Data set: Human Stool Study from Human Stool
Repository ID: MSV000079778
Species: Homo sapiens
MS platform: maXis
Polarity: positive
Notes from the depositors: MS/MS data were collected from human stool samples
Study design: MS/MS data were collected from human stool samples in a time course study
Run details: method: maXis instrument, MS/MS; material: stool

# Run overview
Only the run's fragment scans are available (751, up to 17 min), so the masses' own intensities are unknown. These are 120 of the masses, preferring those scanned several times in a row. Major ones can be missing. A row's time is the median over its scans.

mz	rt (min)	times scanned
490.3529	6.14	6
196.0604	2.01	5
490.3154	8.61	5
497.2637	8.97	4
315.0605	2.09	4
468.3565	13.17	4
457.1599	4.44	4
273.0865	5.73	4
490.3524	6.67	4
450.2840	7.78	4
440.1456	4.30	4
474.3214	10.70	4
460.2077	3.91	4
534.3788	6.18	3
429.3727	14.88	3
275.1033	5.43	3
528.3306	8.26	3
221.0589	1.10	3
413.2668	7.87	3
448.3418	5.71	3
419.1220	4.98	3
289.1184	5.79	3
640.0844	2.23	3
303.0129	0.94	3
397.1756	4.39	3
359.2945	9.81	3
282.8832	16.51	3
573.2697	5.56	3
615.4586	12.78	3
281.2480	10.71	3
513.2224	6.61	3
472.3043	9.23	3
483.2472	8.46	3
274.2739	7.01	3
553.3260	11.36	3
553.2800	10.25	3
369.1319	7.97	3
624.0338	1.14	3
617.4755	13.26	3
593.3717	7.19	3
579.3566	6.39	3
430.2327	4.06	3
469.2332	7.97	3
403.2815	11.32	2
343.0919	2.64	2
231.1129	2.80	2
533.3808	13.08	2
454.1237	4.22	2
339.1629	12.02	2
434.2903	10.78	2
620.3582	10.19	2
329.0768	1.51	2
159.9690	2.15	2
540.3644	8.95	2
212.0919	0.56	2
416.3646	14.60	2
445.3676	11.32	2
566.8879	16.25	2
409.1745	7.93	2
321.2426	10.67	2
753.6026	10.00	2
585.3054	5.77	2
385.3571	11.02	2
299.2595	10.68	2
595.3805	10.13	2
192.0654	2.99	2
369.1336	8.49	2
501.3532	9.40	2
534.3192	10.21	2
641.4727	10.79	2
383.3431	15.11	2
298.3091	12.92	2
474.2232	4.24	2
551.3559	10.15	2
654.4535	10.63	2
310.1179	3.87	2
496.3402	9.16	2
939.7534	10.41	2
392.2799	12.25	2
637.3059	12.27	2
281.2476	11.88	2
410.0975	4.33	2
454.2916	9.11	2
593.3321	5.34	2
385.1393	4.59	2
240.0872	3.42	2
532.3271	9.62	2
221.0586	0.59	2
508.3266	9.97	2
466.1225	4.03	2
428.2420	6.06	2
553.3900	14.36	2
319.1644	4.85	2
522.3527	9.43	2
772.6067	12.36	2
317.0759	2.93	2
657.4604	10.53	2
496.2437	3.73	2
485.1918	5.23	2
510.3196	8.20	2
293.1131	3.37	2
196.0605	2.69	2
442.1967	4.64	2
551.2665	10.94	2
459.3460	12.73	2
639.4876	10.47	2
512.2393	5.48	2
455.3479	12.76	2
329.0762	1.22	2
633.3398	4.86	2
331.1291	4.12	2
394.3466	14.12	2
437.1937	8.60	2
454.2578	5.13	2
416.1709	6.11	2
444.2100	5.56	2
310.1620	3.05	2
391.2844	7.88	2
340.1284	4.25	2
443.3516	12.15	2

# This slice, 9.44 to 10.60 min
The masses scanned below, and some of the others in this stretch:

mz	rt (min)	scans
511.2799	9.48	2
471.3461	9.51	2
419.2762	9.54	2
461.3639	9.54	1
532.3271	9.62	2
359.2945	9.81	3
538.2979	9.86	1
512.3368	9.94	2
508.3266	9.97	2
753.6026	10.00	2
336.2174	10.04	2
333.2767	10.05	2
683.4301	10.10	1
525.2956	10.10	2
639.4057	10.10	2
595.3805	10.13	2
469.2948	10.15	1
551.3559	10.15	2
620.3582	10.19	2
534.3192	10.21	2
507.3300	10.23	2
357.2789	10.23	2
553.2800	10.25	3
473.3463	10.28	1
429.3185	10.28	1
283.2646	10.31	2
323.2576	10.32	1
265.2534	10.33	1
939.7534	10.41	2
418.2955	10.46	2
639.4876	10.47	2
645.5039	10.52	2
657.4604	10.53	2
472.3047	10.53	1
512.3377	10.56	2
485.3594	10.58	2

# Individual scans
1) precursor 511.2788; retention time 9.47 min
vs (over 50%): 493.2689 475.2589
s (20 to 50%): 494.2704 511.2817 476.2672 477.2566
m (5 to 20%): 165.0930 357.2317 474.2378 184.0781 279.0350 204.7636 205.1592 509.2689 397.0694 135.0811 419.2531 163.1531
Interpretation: Tentative composition C29H39N2O6+. Estimated probability 0.63.
Structure candidates for C29H38N2O6 [M+H]+, most likely first:
Maltophilin, CCC1CC2CC3C4CC=CC(=O)NCCC(O)C5NC(=O)C(=C(O)C=CC4CC(=O)C3C2C1C)C5=O: 0.31
none of these: 0.69
Peak formulas, by exact mass:
135.0811 = C9H11O+
165.0930 = C10H13O2+
184.0781 = C12H10NO+
205.1592 = C14H21O+
419.2531 = C23H35N2O5+ loss of C6H4O
475.2589 = C29H35N2O4+ loss of 2 H2O
493.2689 = C29H37N2O5+ loss of H2O
511.2817 = C29H39N2O6+ precursor

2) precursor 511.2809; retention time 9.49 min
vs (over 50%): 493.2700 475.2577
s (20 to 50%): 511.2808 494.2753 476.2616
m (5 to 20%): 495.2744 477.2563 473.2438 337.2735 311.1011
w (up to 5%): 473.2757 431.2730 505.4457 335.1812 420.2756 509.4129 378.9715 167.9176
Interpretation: Likely formula C29H38N2O6 ([M+H]+, ion C29H39N2O6+). Estimated probability 0.84.
Structure candidates for C29H38N2O6 [M+H]+, most likely first:
Maltophilin, CCC1CC2CC3C4CC=CC(=O)NCCC(O)C5NC(=O)C(=C(O)C=CC4CC(=O)C3C2C1C)C5=O: 0.31
none of these: 0.69
Peak formulas, by exact mass:
311.1011 = C17H15N2O4+
335.1812 = C26H23+
431.2730 = C28H35N2O2+ loss of CH4O4
475.2577 = C29H35N2O4+ loss of 2 H2O
493.2700 = C29H37N2O5+ loss of H2O
511.2808 = C29H39N2O6+ precursor

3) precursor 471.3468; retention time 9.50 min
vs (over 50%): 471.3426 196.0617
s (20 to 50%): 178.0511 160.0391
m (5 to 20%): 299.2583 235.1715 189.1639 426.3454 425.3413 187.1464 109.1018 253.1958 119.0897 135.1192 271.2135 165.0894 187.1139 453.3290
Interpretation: Composition C30H47O4+; not identified further. A better scan would help confirm this.

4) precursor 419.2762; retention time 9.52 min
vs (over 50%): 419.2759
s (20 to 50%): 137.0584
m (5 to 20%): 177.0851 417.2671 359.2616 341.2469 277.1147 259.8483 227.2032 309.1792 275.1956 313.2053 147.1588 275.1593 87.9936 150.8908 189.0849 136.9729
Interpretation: Tentative composition C25H39O5+. A better scan would help confirm this.

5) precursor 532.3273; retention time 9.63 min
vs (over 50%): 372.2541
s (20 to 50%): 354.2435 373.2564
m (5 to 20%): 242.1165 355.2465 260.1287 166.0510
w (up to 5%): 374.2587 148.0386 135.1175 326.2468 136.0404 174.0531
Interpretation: Tentative formulas, best first: C30H46NO7+, score 0.33. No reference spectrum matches.

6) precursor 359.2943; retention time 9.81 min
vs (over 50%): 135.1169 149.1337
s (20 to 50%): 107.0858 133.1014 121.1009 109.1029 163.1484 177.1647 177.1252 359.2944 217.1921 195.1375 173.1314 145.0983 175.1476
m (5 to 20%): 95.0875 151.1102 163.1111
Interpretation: [M+H-H2O]+, C24H40O3, C12(C)CCC3C(CCC4CC(O)CCC43C)C1CCC2C(C)CCC(=O)O, Lithocholic acid [level 2].
Peak formulas, by exact mass:
95.0875 = C7H11+
107.0858 = C8H11+
109.1029 = C8H13+
121.1009 = C9H13+
133.1014 = C10H13+
135.1169 = C10H15+
149.1337 = C11H17+
151.1102 = C10H15O+
163.1111 = C11H15O+
163.1484 = C12H19+
173.1314 = C13H17+
175.1476 = C13H19+
177.1647 = C13H21+
195.1375 = C12H19O2+
359.2944 = C24H39O2+ precursor

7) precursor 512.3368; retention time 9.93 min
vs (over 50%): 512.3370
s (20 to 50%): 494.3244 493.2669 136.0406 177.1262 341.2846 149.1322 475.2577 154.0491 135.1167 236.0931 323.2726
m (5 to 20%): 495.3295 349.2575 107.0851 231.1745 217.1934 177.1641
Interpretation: Likely formula C31H45NO5 ([M+H]+, ion C31H46NO5+). Estimated probability 0.91. Class: Steroids and steroid derivatives. A better scan would help confirm this.
Structure candidates for C31H45NO5 [M+H]+, most likely first:
CC(CCC(=O)Nc1ccc(O)c(C(=O)O)c1)C1CCC2C3CCC4CC(O)CCC4(C)C3CCC12C (in silico): 0.16
CC(CCC(=O)Nc1ccc(O)c(C(=O)O)c1)C1CCC2C3C(O)CC4CCCCC4(C)C3CCC12C: 0.05
none of these: 0.79
Peak formulas, by exact mass:
107.0851 = C8H11+
135.1167 = C10H15+
136.0406 = C7H6NO2+
149.1322 = C11H17+
154.0491 = C7H8NO3+
177.1262 = C12H17O+
177.1641 = C13H21+
217.1934 = C16H25+
231.1745 = C16H23O+
236.0931 = C12H14NO4+
323.2726 = C24H35+
341.2846 = C24H37O+
494.3244 = C31H44NO4+ loss of H2O
512.3370 = C31H46NO5+ precursor

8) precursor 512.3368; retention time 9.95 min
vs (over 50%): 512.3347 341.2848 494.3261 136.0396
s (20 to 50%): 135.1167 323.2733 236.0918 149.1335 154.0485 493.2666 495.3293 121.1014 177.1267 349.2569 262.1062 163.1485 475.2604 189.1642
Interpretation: Likely formula C31H45NO5 ([M+H]+, ion C31H46NO5+). Estimated probability 0.95.
Structure candidates for C31H45NO5 [M+H]+, most likely first:
CC(CCC(=O)Nc1ccc(O)c(C(=O)O)c1)C1CCC2C3CCC4CC(O)CCC4(C)C3CCC12C (in silico): 0.17
CC(CCC(=O)Nc1ccc(O)c(C(=O)O)c1)C1CCC2C3C(O)CC4CCCCC4(C)C3CCC12C: 0.06
none of these: 0.77
Peak formulas, by exact mass:
121.1014 = C9H13+
135.1167 = C10H15+
136.0396 = C7H6NO2+
149.1335 = C11H17+
154.0485 = C7H8NO3+
163.1485 = C12H19+
177.1267 = C12H17O+
189.1642 = C14H21+
236.0918 = C12H14NO4+
262.1062 = C14H16NO4+
323.2733 = C24H35+
341.2848 = C24H37O+
349.2569 = C25H33O+
494.3261 = C31H44NO4+ loss of H2O
512.3347 = C31H46NO5+ precursor

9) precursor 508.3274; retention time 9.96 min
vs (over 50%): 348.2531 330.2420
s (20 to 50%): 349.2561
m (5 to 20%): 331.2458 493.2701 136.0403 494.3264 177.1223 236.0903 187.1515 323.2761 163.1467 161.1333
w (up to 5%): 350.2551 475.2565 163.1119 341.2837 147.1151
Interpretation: Tentative composition C28H46NO7+. Estimated probability 0.79.
Peak formulas, by exact mass:
136.0403 = C7H6NO2+
161.1333 = C12H17+
163.1119 = C11H15O+
163.1467 = C12H19+
236.0903 = C12H14NO4+
323.2761 = C24H35+
330.2420 = C21H32NO2+
341.2837 = C24H37O+
348.2531 = C21H34NO3+

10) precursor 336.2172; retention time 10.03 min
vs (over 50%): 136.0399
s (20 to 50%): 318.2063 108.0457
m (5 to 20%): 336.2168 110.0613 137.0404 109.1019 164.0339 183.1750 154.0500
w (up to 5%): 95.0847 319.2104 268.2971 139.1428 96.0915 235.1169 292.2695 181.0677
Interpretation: Composition C19H30NO4+; not identified further. Estimated probability 1.00.
Peak formulas, by exact mass:
95.0847 = C7H11+
108.0457 = C6H6NO+
109.1019 = C8H13+
110.0613 = C6H8NO+
136.0399 = C7H6NO2+
154.0500 = C7H8NO3+
164.0339 = C8H6NO3+
183.1750 = C12H23O+
318.2063 = C19H28NO3+ loss of H2O
336.2168 = C19H30NO4+ precursor

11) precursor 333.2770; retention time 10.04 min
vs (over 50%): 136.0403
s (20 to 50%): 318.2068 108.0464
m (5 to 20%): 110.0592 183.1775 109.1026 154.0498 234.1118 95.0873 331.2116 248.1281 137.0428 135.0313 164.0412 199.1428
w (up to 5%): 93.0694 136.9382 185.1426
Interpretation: Fragments with one fitting formula: 109.1026 C8H13+, 95.0873 C7H11+. Formula: undetermined. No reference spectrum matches.

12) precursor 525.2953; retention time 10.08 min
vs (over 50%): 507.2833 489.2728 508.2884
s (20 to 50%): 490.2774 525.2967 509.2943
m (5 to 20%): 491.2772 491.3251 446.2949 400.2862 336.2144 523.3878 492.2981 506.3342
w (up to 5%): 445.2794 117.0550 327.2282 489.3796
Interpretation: Tentative composition C30H41N2O6+. A better scan would help confirm this. Estimated probability 0.73.
Peak formulas, by exact mass:
117.0550 = C5H9O3+
327.2282 = C17H31N2O4+
336.2144 = C19H30NO4+
400.2862 = C25H38NO3+
489.2728 = C30H37N2O4+ loss of 2 H2O
507.2833 = C30H39N2O5+ loss of H2O
525.2967 = C30H41N2O6+ precursor

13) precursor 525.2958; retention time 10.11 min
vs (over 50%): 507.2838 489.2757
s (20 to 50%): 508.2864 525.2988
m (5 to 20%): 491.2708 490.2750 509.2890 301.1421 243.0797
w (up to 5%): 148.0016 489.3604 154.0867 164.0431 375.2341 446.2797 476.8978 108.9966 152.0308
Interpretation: Likely formula C30H40N2O6 ([M+H]+, ion C30H41N2O6+). Estimated probability 0.72.
Peak formulas, by exact mass:
154.0867 = C8H12NO2+
375.2341 = C26H31O2+
489.2757 = C30H37N2O4+ loss of 2 H2O
507.2838 = C30H39N2O5+ loss of H2O
525.2988 = C30H41N2O6+ precursor

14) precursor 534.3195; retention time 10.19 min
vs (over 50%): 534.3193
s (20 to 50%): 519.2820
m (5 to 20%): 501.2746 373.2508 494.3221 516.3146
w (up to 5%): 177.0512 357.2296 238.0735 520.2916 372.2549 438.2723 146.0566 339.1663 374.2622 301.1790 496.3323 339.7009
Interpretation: Tentative composition C28H49NNaO5S+. This ion alone may not settle the call. Estimated probability 0.70.
Peak formulas, by exact mass:
146.0566 = C7H9NNaO+
177.0512 = C8H10NaO3+
339.1663 = C18H27O4S+
438.2723 = C24H40NO4S+ loss of C4H9NaO
516.3146 = C28H47NNaO4S+ loss of H2O
534.3193 = C28H49NNaO5S+ precursor

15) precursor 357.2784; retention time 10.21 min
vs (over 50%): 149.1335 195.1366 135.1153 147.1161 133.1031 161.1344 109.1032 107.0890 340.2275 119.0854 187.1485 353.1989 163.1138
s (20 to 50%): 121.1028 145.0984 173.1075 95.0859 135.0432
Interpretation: Composition C24H37O2+; not identified further. Estimated probability 0.98. Class: Steroids and steroid derivatives.
Peak formulas, by exact mass:
95.0859 = C7H11+
109.1032 = C8H13+
119.0854 = C9H11+
121.1028 = C9H13+
133.1031 = C10H13+
135.0432 = C8H7O2+
135.1153 = C10H15+
147.1161 = C11H15+
149.1335 = C11H17+
161.1344 = C12H17+
163.1138 = C11H15O+
187.1485 = C14H19+
195.1366 = C12H19O2+

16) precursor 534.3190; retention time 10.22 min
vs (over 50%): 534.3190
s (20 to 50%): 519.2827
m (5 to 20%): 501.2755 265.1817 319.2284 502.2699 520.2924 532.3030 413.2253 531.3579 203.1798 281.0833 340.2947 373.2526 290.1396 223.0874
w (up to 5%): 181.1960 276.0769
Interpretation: Likely formula C31H45NO5 ([M+Na]+, ion C31H45NNaO5+). This ion alone may not settle the call. Estimated probability 0.82.
Peak formulas, by exact mass:
181.1960 = C13H25+
265.1817 = C16H25O3+
281.0833 = C17H13O4+
340.2947 = C22H39NNa+
534.3190 = C31H45NNaO5+ precursor

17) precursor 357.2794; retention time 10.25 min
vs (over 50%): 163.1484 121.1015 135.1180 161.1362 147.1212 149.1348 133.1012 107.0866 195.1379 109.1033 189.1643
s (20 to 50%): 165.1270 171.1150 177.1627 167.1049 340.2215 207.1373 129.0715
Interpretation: Tentative composition C24H37O2+.

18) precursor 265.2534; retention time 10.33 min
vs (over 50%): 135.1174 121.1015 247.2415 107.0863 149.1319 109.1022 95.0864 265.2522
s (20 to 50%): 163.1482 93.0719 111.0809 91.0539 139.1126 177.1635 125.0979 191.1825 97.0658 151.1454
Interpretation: Composition C18H33O+; not identified further. Estimated probability 1.00.
Peak formulas, by exact mass:
91.0539 = C7H7+
93.0719 = C7H9+
95.0864 = C7H11+
97.0658 = C6H9O+
107.0863 = C8H11+
109.1022 = C8H13+
111.0809 = C7H11O+
121.1015 = C9H13+
125.0979 = C8H13O+
135.1174 = C10H15+
139.1126 = C9H15O+
149.1319 = C11H17+
163.1482 = C12H19+
177.1635 = C13H21+ loss of C5H12O
247.2415 = C18H31+ loss of H2O
265.2522 = C18H33O+ precursor

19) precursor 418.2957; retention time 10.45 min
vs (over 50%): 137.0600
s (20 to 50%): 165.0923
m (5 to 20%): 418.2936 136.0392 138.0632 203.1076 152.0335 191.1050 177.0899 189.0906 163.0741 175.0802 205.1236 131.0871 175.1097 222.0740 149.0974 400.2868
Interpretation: A weak lead: FA 18:1 amide of 5-aminosalicylic acid, C25H39NO4, [M+H]+. A better scan would help confirm this. Estimated probability 0.67.
Peak formulas, by exact mass:
131.0871 = C10H11+
136.0392 = C7H6NO2+
137.0600 = C8H9O2+
149.0974 = C10H13O+
152.0335 = C7H6NO3+
163.0741 = C10H11O2+
165.0923 = C10H13O2+
177.0899 = C11H13O2+
189.0906 = C12H13O2+
191.1050 = C12H15O2+
203.1076 = C13H15O2+
205.1236 = C13H17O2+
222.0740 = C11H12NO4+
400.2868 = C25H38NO3+ loss of H2O
418.2936 = C25H40NO4+ precursor

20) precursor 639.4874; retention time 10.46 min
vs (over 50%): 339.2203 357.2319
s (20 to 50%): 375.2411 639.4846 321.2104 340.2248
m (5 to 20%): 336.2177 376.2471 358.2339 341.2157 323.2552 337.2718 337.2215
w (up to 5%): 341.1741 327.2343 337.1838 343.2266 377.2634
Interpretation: Tentative composition C36H67N2O7+. The call may need more than this one scan. Estimated probability 0.55.
Structure candidates for C36H66N2O7 [M+H]+, most likely first:
CC(C)CCCCCCCC=CCCC(=O)OC(CCCCCCCCCCC(C)C)CC(=O)NCC(=O)NC(CO)C(=O)O: 0.16
CCCCCC=CCCCCCCCC(=O)OC(CCCCCCCC)CCCCCCC(=O)NCC(=O)NC(CO)C(=O)O: 0.06
none of these: 0.78
Peak formulas, by exact mass:
327.2343 = C22H31O2+
336.2177 = C19H30NO4+
337.2215 = C16H33O7+
357.2319 = C19H33O6+
375.2411 = C19H35O7+
377.2634 = C18H37N2O6+

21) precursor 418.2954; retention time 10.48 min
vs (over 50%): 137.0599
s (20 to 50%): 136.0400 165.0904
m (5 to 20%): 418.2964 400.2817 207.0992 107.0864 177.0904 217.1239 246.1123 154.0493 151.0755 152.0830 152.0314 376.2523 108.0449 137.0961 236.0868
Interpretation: A weak lead: FA 18:1 amide of 5-aminosalicylic acid, C25H39NO4, [M+H]+. A better scan would help confirm this. Estimated probability 0.67.
Peak formulas, by exact mass:
107.0864 = C8H11+
108.0449 = C6H6NO+
136.0400 = C7H6NO2+
137.0599 = C8H9O2+
137.0961 = C9H13O+
151.0755 = C9H11O2+
154.0493 = C7H8NO3+
165.0904 = C10H13O2+
177.0904 = C11H13O2+
217.1239 = C14H17O2+
246.1123 = C14H16NO3+
376.2523 = C22H34NO4+ loss of C3H6
400.2817 = C25H38NO3+ loss of H2O
418.2964 = C25H40NO4+ precursor

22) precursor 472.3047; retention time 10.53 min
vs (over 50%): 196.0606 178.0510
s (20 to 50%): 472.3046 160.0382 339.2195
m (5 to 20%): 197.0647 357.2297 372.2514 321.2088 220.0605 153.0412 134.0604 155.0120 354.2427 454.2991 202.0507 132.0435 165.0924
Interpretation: Tentative formulas, best first: C25H46NO5S+, score 0.09. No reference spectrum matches.

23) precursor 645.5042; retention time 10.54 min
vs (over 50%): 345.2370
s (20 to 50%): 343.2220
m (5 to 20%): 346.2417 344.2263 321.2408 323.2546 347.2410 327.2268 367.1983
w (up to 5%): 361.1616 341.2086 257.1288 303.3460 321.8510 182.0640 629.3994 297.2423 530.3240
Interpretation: Tentative formulas, best first: C35H69N2O8+, score 0.14. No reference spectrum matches.

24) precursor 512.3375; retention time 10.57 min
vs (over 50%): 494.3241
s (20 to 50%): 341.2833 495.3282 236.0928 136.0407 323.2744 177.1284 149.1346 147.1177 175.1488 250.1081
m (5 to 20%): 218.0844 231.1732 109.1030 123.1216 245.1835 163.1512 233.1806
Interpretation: Likely formula C31H45NO5 ([M+H]+, ion C31H46NO5+). Estimated probability 0.94.
Structure candidates for C31H45NO5 [M+H]+, most likely first:
CC(CCC(=O)Nc1ccc(O)c(C(=O)O)c1)C1CCC2C3CCC4CC(O)CCC4(C)C3CCC12C (in silico): 0.20
CC(CCC(=O)Nc1ccc(O)c(C(=O)O)c1)C1CCC2C3C(O)CC4CCCCC4(C)C3CCC12C: 0.05
none of these: 0.75
Peak formulas, by exact mass:
109.1030 = C8H13+
136.0407 = C7H6NO2+
147.1177 = C11H15+
149.1346 = C11H17+
175.1488 = C13H19+
177.1284 = C12H17O+
231.1732 = C16H23O+
236.0928 = C12H14NO4+
250.1081 = C13H16NO4+
323.2744 = C24H35+
341.2833 = C24H37O+
494.3241 = C31H44NO4+ loss of H2O

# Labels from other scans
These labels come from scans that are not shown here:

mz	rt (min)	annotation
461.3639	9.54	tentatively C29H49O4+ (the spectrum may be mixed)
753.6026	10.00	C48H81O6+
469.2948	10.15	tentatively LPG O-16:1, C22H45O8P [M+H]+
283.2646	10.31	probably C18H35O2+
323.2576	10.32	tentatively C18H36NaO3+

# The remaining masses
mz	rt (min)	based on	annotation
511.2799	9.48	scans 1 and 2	probably C29H38N2O6 [M+H]+
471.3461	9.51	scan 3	probably C30H47O4+
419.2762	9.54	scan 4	tentatively C25H39O5+
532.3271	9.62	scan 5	not assigned
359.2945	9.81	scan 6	putatively Lithocholic acid, C24H40O3 [M+H-H2O]+
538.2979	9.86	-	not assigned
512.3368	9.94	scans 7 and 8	probably C31H45NO5 [M+H]+
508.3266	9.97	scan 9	tentatively C28H46NO7+
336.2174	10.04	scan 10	C19H30NO4+
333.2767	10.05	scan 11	not assigned
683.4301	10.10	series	likely an ethoxylated polymer, one of a series 44.026 Da apart in neutral mass
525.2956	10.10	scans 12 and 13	probably C30H40N2O6 [M+H]+
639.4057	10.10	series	likely an ethoxylated polymer, one of a series 44.026 Da apart in neutral mass
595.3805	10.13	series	likely an ethoxylated polymer, one of a series 44.026 Da apart in neutral mass
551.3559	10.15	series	likely an ethoxylated polymer, one of a series 44.026 Da apart in neutral mass
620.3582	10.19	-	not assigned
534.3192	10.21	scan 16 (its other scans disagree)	probably C31H45NO5 [M+Na]+
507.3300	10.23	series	likely an ethoxylated polymer, one of a series 44.026 Da apart in neutral mass
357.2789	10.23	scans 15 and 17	C24H37O2+
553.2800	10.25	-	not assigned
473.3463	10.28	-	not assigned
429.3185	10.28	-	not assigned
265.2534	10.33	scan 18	C18H33O+
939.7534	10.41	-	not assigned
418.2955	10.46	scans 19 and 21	tentatively FA 18:1 amide of 5-aminosalicylic acid, C25H39NO4 [M+H]+
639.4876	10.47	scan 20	tentatively C36H67N2O7+
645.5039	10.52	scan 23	not assigned
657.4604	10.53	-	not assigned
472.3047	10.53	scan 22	not assigned
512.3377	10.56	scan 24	probably C31H45NO5 [M+H]+
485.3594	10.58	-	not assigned